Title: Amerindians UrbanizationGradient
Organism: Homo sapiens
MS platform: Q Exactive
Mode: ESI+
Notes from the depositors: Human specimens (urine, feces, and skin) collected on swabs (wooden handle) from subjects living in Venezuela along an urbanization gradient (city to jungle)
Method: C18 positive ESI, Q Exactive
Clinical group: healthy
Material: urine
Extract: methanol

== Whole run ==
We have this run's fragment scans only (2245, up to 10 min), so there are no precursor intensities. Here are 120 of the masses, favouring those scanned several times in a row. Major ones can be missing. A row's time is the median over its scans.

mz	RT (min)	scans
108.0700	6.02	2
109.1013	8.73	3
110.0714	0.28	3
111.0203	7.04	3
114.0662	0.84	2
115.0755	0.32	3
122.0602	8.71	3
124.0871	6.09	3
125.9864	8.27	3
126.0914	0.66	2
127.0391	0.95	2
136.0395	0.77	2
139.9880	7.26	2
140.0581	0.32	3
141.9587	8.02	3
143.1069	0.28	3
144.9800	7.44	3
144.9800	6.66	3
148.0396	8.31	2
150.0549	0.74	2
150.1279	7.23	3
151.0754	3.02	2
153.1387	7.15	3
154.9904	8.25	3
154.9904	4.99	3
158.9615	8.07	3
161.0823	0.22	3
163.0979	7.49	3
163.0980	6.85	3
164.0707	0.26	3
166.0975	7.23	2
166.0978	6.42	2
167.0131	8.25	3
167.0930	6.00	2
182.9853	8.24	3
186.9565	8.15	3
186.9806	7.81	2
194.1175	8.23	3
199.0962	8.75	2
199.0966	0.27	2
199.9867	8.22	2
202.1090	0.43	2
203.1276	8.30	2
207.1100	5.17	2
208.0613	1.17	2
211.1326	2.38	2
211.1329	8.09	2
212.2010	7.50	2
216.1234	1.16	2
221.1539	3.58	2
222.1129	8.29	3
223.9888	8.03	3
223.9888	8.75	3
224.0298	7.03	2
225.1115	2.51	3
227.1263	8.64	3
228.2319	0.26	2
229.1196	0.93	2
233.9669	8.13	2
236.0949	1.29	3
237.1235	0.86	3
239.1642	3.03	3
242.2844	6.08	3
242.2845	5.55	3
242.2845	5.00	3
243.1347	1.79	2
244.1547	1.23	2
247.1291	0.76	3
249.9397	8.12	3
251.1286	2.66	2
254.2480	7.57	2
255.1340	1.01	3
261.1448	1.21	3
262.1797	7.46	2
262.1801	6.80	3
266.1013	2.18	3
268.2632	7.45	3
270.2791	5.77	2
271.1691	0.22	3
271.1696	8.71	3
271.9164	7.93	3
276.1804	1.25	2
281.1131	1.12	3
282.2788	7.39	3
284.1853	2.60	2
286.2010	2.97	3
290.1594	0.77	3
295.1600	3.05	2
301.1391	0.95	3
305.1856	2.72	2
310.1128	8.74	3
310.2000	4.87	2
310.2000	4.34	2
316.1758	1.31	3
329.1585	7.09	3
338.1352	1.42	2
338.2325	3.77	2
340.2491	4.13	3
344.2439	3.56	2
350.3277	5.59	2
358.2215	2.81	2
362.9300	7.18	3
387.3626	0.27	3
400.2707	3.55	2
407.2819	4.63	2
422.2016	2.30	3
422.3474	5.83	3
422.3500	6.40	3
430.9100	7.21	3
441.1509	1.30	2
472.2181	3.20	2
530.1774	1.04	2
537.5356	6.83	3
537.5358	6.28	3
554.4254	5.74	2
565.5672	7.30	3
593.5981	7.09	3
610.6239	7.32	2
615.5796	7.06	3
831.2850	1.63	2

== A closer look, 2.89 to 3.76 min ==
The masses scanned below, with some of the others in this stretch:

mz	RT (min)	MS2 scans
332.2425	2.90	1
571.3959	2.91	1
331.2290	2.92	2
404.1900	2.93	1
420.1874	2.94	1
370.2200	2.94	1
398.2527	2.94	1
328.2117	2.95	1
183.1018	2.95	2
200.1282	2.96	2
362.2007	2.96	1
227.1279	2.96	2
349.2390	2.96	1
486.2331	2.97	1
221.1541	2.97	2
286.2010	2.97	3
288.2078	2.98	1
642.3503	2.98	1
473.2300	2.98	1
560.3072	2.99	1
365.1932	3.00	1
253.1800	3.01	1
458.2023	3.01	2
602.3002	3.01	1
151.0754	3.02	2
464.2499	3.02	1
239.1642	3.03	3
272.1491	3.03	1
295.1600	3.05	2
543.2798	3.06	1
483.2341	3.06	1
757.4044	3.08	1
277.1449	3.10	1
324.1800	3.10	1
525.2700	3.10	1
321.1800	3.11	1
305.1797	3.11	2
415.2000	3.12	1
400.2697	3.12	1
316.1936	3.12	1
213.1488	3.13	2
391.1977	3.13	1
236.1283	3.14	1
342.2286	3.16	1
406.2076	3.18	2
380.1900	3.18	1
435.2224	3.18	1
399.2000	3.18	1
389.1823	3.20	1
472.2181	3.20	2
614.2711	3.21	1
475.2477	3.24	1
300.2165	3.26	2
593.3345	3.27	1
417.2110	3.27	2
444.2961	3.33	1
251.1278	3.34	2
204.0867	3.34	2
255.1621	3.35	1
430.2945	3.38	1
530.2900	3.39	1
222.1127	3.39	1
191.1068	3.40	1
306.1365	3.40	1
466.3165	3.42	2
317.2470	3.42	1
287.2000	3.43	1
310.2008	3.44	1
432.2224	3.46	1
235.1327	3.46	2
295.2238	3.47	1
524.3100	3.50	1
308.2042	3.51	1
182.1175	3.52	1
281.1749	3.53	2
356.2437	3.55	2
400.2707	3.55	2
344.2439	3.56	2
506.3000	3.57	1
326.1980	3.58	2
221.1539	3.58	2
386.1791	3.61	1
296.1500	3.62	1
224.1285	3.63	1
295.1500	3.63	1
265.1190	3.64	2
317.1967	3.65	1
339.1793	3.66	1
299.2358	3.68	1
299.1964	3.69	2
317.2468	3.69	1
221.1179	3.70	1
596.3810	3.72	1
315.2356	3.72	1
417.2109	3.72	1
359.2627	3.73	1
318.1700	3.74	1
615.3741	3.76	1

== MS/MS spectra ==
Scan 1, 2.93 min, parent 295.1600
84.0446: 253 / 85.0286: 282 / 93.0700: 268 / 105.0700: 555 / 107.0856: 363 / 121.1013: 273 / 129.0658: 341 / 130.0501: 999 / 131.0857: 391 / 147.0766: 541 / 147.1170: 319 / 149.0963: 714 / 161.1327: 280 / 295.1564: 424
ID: Low-mass fragments fit 147.0766 C5H11N2O3+, 130.0501 C5H8NO3+, 129.0658 C5H9N2O2+, 93.0700 C7H9+, 85.0286 C4H5O2+.

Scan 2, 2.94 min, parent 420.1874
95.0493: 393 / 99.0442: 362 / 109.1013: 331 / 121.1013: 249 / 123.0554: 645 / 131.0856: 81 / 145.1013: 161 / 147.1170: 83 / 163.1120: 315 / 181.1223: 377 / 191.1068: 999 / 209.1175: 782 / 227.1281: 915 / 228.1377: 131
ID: Tentative composition C18H30NO10+. A better scan would help confirm this.

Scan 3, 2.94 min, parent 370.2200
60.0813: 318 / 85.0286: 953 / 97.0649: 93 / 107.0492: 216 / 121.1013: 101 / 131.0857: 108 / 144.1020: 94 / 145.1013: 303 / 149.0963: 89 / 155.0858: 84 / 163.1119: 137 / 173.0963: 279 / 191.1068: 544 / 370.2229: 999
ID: A weak lead: CAR 12:3;O2, C19H31NO6, [M+H]+.

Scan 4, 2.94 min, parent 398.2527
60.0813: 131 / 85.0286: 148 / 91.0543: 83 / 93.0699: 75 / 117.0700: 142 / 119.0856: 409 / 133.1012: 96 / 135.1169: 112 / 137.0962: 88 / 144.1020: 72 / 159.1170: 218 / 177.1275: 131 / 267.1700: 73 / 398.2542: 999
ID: Ion C21H36NO6+, likely [M+H]+ of C21H35NO6; structure open.

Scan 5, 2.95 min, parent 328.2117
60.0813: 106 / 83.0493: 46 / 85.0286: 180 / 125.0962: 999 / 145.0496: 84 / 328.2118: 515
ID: Tentative composition C17H30NO5+.

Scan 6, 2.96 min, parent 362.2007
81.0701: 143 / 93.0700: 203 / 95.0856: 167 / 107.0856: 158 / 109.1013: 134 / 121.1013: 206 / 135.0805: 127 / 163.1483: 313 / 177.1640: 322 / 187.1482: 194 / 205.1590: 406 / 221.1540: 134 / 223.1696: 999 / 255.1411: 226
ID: Ion C17H32NO5S+, likely [M+H]+ of C17H31NO5S; structure open.

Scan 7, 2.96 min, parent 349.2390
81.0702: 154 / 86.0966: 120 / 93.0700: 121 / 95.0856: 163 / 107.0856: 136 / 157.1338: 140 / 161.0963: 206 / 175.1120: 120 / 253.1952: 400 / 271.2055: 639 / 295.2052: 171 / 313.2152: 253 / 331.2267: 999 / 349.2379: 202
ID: Low-mass fragments fit 107.0856 C8H11+, 95.0856 C7H11+, 93.0700 C7H9+, 86.0966 C5H12N+, 81.0702 C6H9+.

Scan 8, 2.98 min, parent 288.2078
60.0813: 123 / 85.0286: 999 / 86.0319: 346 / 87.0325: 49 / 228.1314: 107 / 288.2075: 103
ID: Tentative composition C15H28NO4+. What was isolated is the M+2 isotope of that ion.

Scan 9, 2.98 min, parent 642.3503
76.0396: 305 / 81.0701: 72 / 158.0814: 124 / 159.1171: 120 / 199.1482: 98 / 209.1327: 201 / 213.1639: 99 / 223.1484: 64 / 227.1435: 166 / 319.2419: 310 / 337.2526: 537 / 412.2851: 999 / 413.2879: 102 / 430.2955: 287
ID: Tentatively CC(CCC(=O)NCC(=O)O)C1CCC2C3C(O)CC4CC(OC5OC(C(=O)O)C(O)C(O)C5O)CCC4(C)C3CC(O)C12C or a related isomer (C32H51NO12, [M+H]+). Class: Steroids and steroid derivatives.
Ranked candidates for C32H51NO12 [M+H]+:
- CC(CCC(=O)NCC(=O)O)C1CCC2C3C(O)CC4CC(OC5OC(C(=O)O)C(O)C(O)C5O)CCC4(C)C3CC(O)C12C 0.13
- CC(CCC(=O)NCC(=O)O)C1CCC2C3CCC4CC(OC5OC(C(=O)O)C(O)C(O)C5O)CC(O)C4(C)C3CC(O)C12C 0.04
- CC(CCC(=O)NCC(=O)O)C1CCC2C3C(O)CC4CC(O)CCC4(C)C3CC(OC3OC(C(=O)O)C(O)C(O)C3O)C12C (in silico) 0.03
- something else 0.80

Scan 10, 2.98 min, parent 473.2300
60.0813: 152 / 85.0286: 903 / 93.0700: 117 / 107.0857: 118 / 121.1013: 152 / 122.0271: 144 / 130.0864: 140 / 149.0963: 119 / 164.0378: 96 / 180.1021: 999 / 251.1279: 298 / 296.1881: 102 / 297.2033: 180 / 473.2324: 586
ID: Tentative composition C22H37N2O7S+.
Ranked candidates for C22H36N2O7S [M+H]+:
- CCC=CCC=CC(CC(=O)OC(CC(=O)[O-])C[N+](C)(C)C)SCC(NC(C)=O)C(=O)O (in silico) 0.13
- something else 0.87

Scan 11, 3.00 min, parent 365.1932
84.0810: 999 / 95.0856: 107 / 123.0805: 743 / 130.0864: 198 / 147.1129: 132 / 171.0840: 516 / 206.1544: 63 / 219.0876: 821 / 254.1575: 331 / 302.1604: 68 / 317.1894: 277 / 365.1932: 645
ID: Mass differences fit CH4S to 317.1894. Low-mass fragments fit 147.1129 C6H15N2O2+, 95.0856 C7H11+, 84.0810 C5H10N+. Possible markers: 84.0810 (lysine or pipecolate immonium). Formula candidates: C16H33N2O3S2+, score 0.78; C16H25N6O4+, score 0.12. If right, neutral C16H32N2O3S2, [M+H]+.

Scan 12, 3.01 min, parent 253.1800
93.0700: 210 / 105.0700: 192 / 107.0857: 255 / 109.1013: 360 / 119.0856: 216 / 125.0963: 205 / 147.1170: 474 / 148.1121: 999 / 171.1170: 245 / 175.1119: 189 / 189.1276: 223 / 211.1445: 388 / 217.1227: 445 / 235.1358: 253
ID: Low-mass fragments fit 147.1170 C11H15+, 119.0856 C9H11+, 109.1013 C8H13+, 107.0857 C8H11+, 93.0700 C7H9+.

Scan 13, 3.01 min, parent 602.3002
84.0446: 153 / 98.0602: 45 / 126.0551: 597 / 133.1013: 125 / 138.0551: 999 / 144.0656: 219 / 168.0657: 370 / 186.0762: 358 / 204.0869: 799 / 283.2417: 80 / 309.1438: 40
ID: Tentative composition C29H48NO10S+.

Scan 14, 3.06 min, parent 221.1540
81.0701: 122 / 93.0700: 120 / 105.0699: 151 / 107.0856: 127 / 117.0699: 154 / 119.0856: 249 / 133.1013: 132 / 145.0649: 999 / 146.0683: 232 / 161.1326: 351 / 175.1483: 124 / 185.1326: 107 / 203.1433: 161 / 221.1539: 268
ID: Mass differences fit H2O to 203.1433, 2 H2O to 185.1326, CH2O2 to 175.1483, C2H4O2 to 161.1326. Composition C14H21O2+; not identified further.

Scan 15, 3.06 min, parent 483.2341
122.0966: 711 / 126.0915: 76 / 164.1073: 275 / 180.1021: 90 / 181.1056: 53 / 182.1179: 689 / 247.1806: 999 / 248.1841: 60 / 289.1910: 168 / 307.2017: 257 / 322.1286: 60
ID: Mass differences fit C6H8O6 to 307.2017. Low-mass fragments fit 122.0966 C8H12N+.

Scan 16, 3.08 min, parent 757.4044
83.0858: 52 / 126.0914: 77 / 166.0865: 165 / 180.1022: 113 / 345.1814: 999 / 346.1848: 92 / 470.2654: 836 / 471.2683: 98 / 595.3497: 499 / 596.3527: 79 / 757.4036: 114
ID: Mass differences fit C6H10O5 to 595.3497. Tentative composition C39H57N4O11+.

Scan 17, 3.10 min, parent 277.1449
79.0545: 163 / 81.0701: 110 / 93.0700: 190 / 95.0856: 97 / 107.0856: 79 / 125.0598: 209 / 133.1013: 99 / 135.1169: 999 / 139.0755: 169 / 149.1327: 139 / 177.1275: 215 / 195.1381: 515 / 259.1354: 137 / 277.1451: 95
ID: Mass differences fit H2O to 259.1354. Tentative composition C16H21O4+.

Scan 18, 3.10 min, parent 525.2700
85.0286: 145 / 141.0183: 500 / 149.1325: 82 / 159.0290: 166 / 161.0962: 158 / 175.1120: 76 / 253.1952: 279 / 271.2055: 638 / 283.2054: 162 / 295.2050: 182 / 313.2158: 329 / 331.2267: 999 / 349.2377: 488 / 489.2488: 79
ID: Mass differences fit C6H8O6 to 349.2377. Tentative composition C27H41O10+. Class: Steroids and steroid derivatives.

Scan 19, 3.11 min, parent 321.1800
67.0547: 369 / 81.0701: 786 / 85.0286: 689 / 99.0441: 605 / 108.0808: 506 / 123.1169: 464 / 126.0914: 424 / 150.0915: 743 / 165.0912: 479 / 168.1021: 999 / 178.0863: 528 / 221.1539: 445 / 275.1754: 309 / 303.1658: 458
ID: Mass differences fit CH2O2 to 275.1754. Ion C17H25N2O4+, likely [M+H]+ of C17H24N2O4; structure open. A better scan would help confirm this.

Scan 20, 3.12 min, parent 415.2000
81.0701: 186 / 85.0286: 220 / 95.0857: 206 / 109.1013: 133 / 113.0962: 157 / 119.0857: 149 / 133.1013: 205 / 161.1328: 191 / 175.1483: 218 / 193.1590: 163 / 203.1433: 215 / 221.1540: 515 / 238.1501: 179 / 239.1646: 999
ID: Low-mass fragments fit 161.1328 C12H17+, 133.1013 C10H13+, 95.0857 C7H11+, 85.0286 C4H5O2+, 81.0701 C6H9+.

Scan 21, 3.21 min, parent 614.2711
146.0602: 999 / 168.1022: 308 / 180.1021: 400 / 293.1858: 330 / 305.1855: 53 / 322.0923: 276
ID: Formula candidates: C31H40N3O10+, score 0.08.

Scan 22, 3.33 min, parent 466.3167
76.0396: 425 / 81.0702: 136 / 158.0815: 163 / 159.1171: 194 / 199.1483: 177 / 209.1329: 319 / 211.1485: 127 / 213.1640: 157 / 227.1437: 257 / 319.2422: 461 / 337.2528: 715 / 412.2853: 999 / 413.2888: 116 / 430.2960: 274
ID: Level 2: glycocholic acid | C26H43NO6 | [M+H]+ | CC(CCC(=O)NCC(=O)O)C1CCC2C3C(O)CC4CC(O)CCC4(C)C3CC(O)C12C

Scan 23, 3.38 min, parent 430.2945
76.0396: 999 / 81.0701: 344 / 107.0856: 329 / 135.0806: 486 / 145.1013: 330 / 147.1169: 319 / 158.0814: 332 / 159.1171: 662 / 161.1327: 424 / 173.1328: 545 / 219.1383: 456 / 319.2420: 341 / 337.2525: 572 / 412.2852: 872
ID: Elutes with scan 22, and together they fit one molecule, C26H43NO6, as [M+H]+ there and [M+H-2H2O]+ here. The ion is then C26H40NO4+.

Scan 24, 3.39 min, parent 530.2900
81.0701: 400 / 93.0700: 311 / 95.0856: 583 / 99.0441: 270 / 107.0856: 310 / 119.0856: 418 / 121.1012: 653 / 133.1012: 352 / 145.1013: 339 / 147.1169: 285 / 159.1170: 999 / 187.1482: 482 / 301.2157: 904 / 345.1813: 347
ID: Low-mass fragments fit 159.1170 C12H15+, 121.1012 C9H13+, 119.0856 C9H11+, 95.0856 C7H11+, 81.0701 C6H9+. Formula candidates: C33H40NO5+, score 0.57; C26H45NO8P+, score 0.16.

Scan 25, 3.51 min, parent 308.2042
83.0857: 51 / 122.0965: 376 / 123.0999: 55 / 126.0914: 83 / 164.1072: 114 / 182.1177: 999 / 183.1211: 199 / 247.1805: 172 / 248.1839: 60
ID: Low-mass fragments fit 122.0965 C8H12N+, 83.0857 C6H11+.

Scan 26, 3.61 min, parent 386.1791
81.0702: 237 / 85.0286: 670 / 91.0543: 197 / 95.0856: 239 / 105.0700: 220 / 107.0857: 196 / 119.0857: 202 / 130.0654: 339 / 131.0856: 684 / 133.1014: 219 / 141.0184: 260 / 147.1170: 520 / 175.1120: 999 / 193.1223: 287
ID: Low-mass fragments fit 147.1170 C11H15+, 131.0856 C10H11+, 130.0654 C9H8N+, 95.0856 C7H11+, 85.0286 C4H5O2+. Possible markers: 130.0654 (indole methylene). Formula candidates: C22H28NO3S+, score 0.36; C18H28NO8+, score 0.15; C16H29NNaO8+, score 0.08.

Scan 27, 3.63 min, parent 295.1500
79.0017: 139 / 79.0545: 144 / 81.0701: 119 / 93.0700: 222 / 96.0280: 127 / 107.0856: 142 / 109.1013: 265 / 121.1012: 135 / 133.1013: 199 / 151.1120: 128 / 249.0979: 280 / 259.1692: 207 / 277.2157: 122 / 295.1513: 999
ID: Tentative composition C14H24NaO5+. This ion alone may not settle the call.

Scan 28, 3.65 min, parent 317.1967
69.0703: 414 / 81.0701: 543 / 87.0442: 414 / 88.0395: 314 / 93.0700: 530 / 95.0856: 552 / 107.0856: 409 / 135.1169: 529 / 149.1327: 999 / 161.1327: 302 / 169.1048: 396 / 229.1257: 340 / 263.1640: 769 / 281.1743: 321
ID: Mass differences fit 3 H2O to 263.1640. Ion C16H29O6+, likely [M+H]+ of C16H28O6; structure open.

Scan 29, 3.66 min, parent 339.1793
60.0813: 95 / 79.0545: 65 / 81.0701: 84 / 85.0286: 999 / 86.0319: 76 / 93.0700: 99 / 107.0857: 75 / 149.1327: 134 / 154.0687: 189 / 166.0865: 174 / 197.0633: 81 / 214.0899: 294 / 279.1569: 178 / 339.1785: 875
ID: Elutes with scan 28, and the two masses fit one molecule, C16H28O6, as [M+H]+ there and [M+Na]+ here. That would make the ion C16H28NaO6+.

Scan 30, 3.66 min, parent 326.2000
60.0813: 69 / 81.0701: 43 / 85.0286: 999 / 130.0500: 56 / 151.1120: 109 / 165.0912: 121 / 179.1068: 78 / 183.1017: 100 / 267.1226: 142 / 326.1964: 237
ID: Low-mass fragments fit 85.0286 C4H5O2+, 60.0813 C3H10N+. Possible markers: 85.0286 (the acylcarnitine marker). Formula candidates: C14H32NO5S+, score 0.10.

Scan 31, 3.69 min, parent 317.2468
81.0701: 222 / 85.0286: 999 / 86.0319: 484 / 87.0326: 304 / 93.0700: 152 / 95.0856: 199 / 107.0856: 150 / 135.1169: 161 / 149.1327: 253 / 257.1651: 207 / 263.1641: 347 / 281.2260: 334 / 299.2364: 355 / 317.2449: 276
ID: Mass differences fit H2O to 299.2364, 2 H2O to 281.2260. [M+H]+ of C21H32O2; best candidate, uncertain: pregnenolone, CC(=O)C1CCC2C3CC=C4CC(O)CCC4(C)C3CCC12C.
Ranked candidates for C21H32O2 [M+H]+:
- pregnenolone, CC(=O)C1CCC2C3CC=C4CC(O)CCC4(C)C3CCC12C 0.54
- something else 0.46

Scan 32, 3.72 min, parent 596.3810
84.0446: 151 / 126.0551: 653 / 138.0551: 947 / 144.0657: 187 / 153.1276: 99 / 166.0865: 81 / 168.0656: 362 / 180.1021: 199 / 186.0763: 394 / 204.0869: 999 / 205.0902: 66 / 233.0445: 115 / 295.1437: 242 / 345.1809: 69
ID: Tentatively CC(=O)NC1C(OC2CC3C4CCC(C(C)CCC(=O)O)C4(C)CCC3C3(C)CCC(O)CC23)OC(CO)C(O)C1O or a related isomer (C32H53NO9, [M+H]+). Class: Steroids and steroid derivatives.
Ranked candidates for C32H53NO9 [M+H]+:
- CC(=O)NC1C(OC2CC3C4CCC(C(C)CCC(=O)O)C4(C)CCC3C3(C)CCC(O)CC23)OC(CO)C(O)C1O 0.11
- CC(=O)NC1C(OC2CCC3(C)C(C2)CC(O)C2C3CCC3(C)C(C(C)CCC(=O)O)CCC23)OC(CO)C(O)C1O 0.08
- CC(=O)NC1C(OC2CC3CC(O)CCC3(C)C3CCC4(C)C(C(C)CCC(=O)O)CCC4C23)OC(CO)C(O)C1O 0.05
- CC(=O)NC1C(OC2CCC3(C)C(CCC4C3CC(O)C3(C)C(C(C)CCC(=O)O)CCC43)C2)OC(CO)C(O)C1O 0.05
- CC(=O)NC1C(OC2CCC3(C)C(C2)C(O)CC2C4CCC(C(C)CCC(=O)O)C4(C)CCC23)OC(CO)C(O)C1O 0.04
- something else 0.67

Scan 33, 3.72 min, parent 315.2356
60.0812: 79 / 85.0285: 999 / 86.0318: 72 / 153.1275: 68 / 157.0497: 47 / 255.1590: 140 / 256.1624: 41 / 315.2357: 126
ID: Tentative composition C17H32NO4+. What was isolated is the M+1 isotope of that ion.

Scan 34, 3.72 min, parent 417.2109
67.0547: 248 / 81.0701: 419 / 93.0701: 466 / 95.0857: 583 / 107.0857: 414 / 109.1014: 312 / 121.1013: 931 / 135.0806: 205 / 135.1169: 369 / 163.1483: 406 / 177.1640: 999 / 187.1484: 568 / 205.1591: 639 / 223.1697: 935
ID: Tentative composition C20H33O9+.

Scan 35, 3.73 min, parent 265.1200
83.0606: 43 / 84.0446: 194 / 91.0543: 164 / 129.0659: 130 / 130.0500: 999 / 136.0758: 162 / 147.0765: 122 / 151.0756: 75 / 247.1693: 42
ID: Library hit: Phenylacetylglutamine; C13H16N2O4; [M+H]+; NC(=O)CCC(NC(=O)Cc1ccccc1)C(=O)O.

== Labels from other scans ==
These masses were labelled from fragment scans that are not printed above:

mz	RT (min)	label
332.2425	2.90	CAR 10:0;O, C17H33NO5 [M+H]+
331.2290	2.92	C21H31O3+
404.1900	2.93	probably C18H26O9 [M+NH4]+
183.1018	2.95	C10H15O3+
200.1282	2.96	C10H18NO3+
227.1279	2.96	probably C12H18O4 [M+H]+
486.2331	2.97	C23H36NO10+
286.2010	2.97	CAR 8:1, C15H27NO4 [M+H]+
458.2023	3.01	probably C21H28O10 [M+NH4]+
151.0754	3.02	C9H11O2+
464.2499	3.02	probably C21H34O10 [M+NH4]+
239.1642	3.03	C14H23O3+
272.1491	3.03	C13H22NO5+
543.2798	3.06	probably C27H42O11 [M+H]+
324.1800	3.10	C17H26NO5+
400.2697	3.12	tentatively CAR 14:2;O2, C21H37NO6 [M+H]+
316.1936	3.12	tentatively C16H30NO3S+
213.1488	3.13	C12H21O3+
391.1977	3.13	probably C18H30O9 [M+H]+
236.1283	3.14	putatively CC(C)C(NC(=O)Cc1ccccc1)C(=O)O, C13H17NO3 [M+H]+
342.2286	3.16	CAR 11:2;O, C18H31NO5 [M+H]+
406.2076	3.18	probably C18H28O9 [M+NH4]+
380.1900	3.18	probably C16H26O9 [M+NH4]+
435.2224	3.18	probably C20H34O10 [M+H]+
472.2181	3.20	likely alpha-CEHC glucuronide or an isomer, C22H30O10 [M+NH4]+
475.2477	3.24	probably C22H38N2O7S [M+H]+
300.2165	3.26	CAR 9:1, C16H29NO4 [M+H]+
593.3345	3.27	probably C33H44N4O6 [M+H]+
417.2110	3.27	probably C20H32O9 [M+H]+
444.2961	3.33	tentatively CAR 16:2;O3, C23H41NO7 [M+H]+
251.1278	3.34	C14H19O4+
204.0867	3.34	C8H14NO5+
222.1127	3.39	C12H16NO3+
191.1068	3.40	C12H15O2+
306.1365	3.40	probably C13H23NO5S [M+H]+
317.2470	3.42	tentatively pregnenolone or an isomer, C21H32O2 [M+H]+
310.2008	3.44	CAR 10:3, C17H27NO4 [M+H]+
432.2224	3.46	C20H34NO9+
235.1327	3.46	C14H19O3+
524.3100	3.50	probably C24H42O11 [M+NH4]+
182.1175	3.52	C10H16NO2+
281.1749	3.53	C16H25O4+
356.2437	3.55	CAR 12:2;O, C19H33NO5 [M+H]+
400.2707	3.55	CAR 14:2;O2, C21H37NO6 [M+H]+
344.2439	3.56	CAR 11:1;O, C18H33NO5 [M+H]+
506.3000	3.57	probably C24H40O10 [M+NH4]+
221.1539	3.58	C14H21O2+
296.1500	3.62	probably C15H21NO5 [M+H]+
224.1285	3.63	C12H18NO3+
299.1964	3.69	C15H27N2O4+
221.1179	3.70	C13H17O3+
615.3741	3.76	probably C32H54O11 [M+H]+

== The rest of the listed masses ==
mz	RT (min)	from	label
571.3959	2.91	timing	probably [2M+H]+ of the molecule that gives 286.2010 (CAR 8:1)
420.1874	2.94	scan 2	tentatively C18H30NO10+
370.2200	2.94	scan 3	tentatively CAR 12:3;O2, C19H31NO6 [M+H]+
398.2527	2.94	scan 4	probably C21H35NO6 [M+H]+
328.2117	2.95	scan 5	tentatively C17H30NO5+
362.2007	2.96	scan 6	probably C17H31NO5S [M+H]+
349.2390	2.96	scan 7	unknown
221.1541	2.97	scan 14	C14H21O2+
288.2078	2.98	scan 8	perhaps an isotope peak of C15H28NO4+
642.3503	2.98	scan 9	tentatively CC(CCC(=O)NCC(=O)O)C1CCC2C3C(O)CC4CC(OC5OC(C(=O)O)C(O)C(O)C5O)CCC4(C)C3CC(O)C12C or an isomer, C32H51NO12 [M+H]+
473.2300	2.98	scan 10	tentatively C22H37N2O7S+
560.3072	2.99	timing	probably [M+NH4]+ of the molecule that gives 543.2798 (C27H42O11)
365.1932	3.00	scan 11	unknown
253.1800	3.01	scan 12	unknown
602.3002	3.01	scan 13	tentatively C29H48NO10S+
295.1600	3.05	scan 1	unknown
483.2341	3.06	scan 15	unknown
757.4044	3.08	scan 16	tentatively C39H57N4O11+
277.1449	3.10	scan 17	tentatively C16H21O4+
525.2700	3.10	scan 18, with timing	probably [M+H-H2O]+ of the molecule that gives 543.2798 (C27H42O11)
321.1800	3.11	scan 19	probably C17H24N2O4 [M+H]+
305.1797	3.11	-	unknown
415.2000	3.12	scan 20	unknown
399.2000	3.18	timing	probably [M+H-2H2O]+ of the molecule that gives 435.2224 (C20H34O10)
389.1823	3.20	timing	probably [M+H]+ of the molecule that gives 406.2076 (C18H28O9)
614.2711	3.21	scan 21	unknown
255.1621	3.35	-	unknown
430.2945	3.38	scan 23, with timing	probably [M+H-2H2O]+ of the molecule that gives 466.3165 (putatively glycocholic acid)
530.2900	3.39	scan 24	unknown
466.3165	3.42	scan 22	putatively glycocholic acid, C26H43NO6 [M+H]+
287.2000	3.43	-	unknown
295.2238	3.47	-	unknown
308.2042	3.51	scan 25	unknown
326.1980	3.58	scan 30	unknown
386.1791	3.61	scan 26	unknown
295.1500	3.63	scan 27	tentatively C14H24NaO5+
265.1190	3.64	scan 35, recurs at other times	putatively Phenylacetylglutamine, C13H16N2O4 [M+H]+ (perhaps background, or a peak's tail)
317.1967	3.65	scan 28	probably C16H28O6 [M+H]+
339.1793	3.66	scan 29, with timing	probably [M+Na]+ of the molecule that gives 317.1967 (C16H28O6)
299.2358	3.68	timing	probably [M+H-H2O]+ of the molecule that gives 317.2468 (tentatively pregnenolone)
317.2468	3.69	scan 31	tentatively pregnenolone, C21H32O2 [M+H]+
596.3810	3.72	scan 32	tentatively CC(=O)NC1C(OC2CC3C4CCC(C(C)CCC(=O)O)C4(C)CCC3C3(C)CCC(O)CC23)OC(CO)C(O)C1O or an isomer, C32H53NO9 [M+H]+
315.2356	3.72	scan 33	perhaps an isotope peak of C17H32NO4+
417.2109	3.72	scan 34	tentatively C20H33O9+
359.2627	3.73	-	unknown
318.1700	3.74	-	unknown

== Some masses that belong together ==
- At 2.97 min, 2 masses probably come from one molecule, CAR 8:1 (C15H27NO4): 286.2010 [M+H]+ and 571.3959 [2M+H]+.
- At 3.06 min, 3 masses probably come from one molecule, C27H42O11: 543.2798 [M+H]+, 560.3072 [M+NH4]+ and 525.2700 [M+H-H2O]+.
- At 3.18 min, 2 masses probably come from one molecule, C18H28O9: 406.2076 [M+NH4]+ and 389.1823 [M+H]+.
- At 3.18 min, 2 masses probably come from one molecule, C20H34O10: 435.2224 [M+H]+ and 399.2000 [M+H-2H2O]+.
- At 3.42 min, 2 masses probably come from one molecule, putatively glycocholic acid (C26H43NO6): 466.3165 [M+H]+ and 430.2945 [M+H-2H2O]+.
- At 3.65 min, 2 masses probably come from one molecule, C16H28O6: 317.1967 [M+H]+ and 339.1793 [M+Na]+.
- At 3.69 min, 2 masses probably come from one molecule, tentatively pregnenolone (C21H32O2): 317.2468 [M+H]+ and 299.2358 [M+H-H2O]+.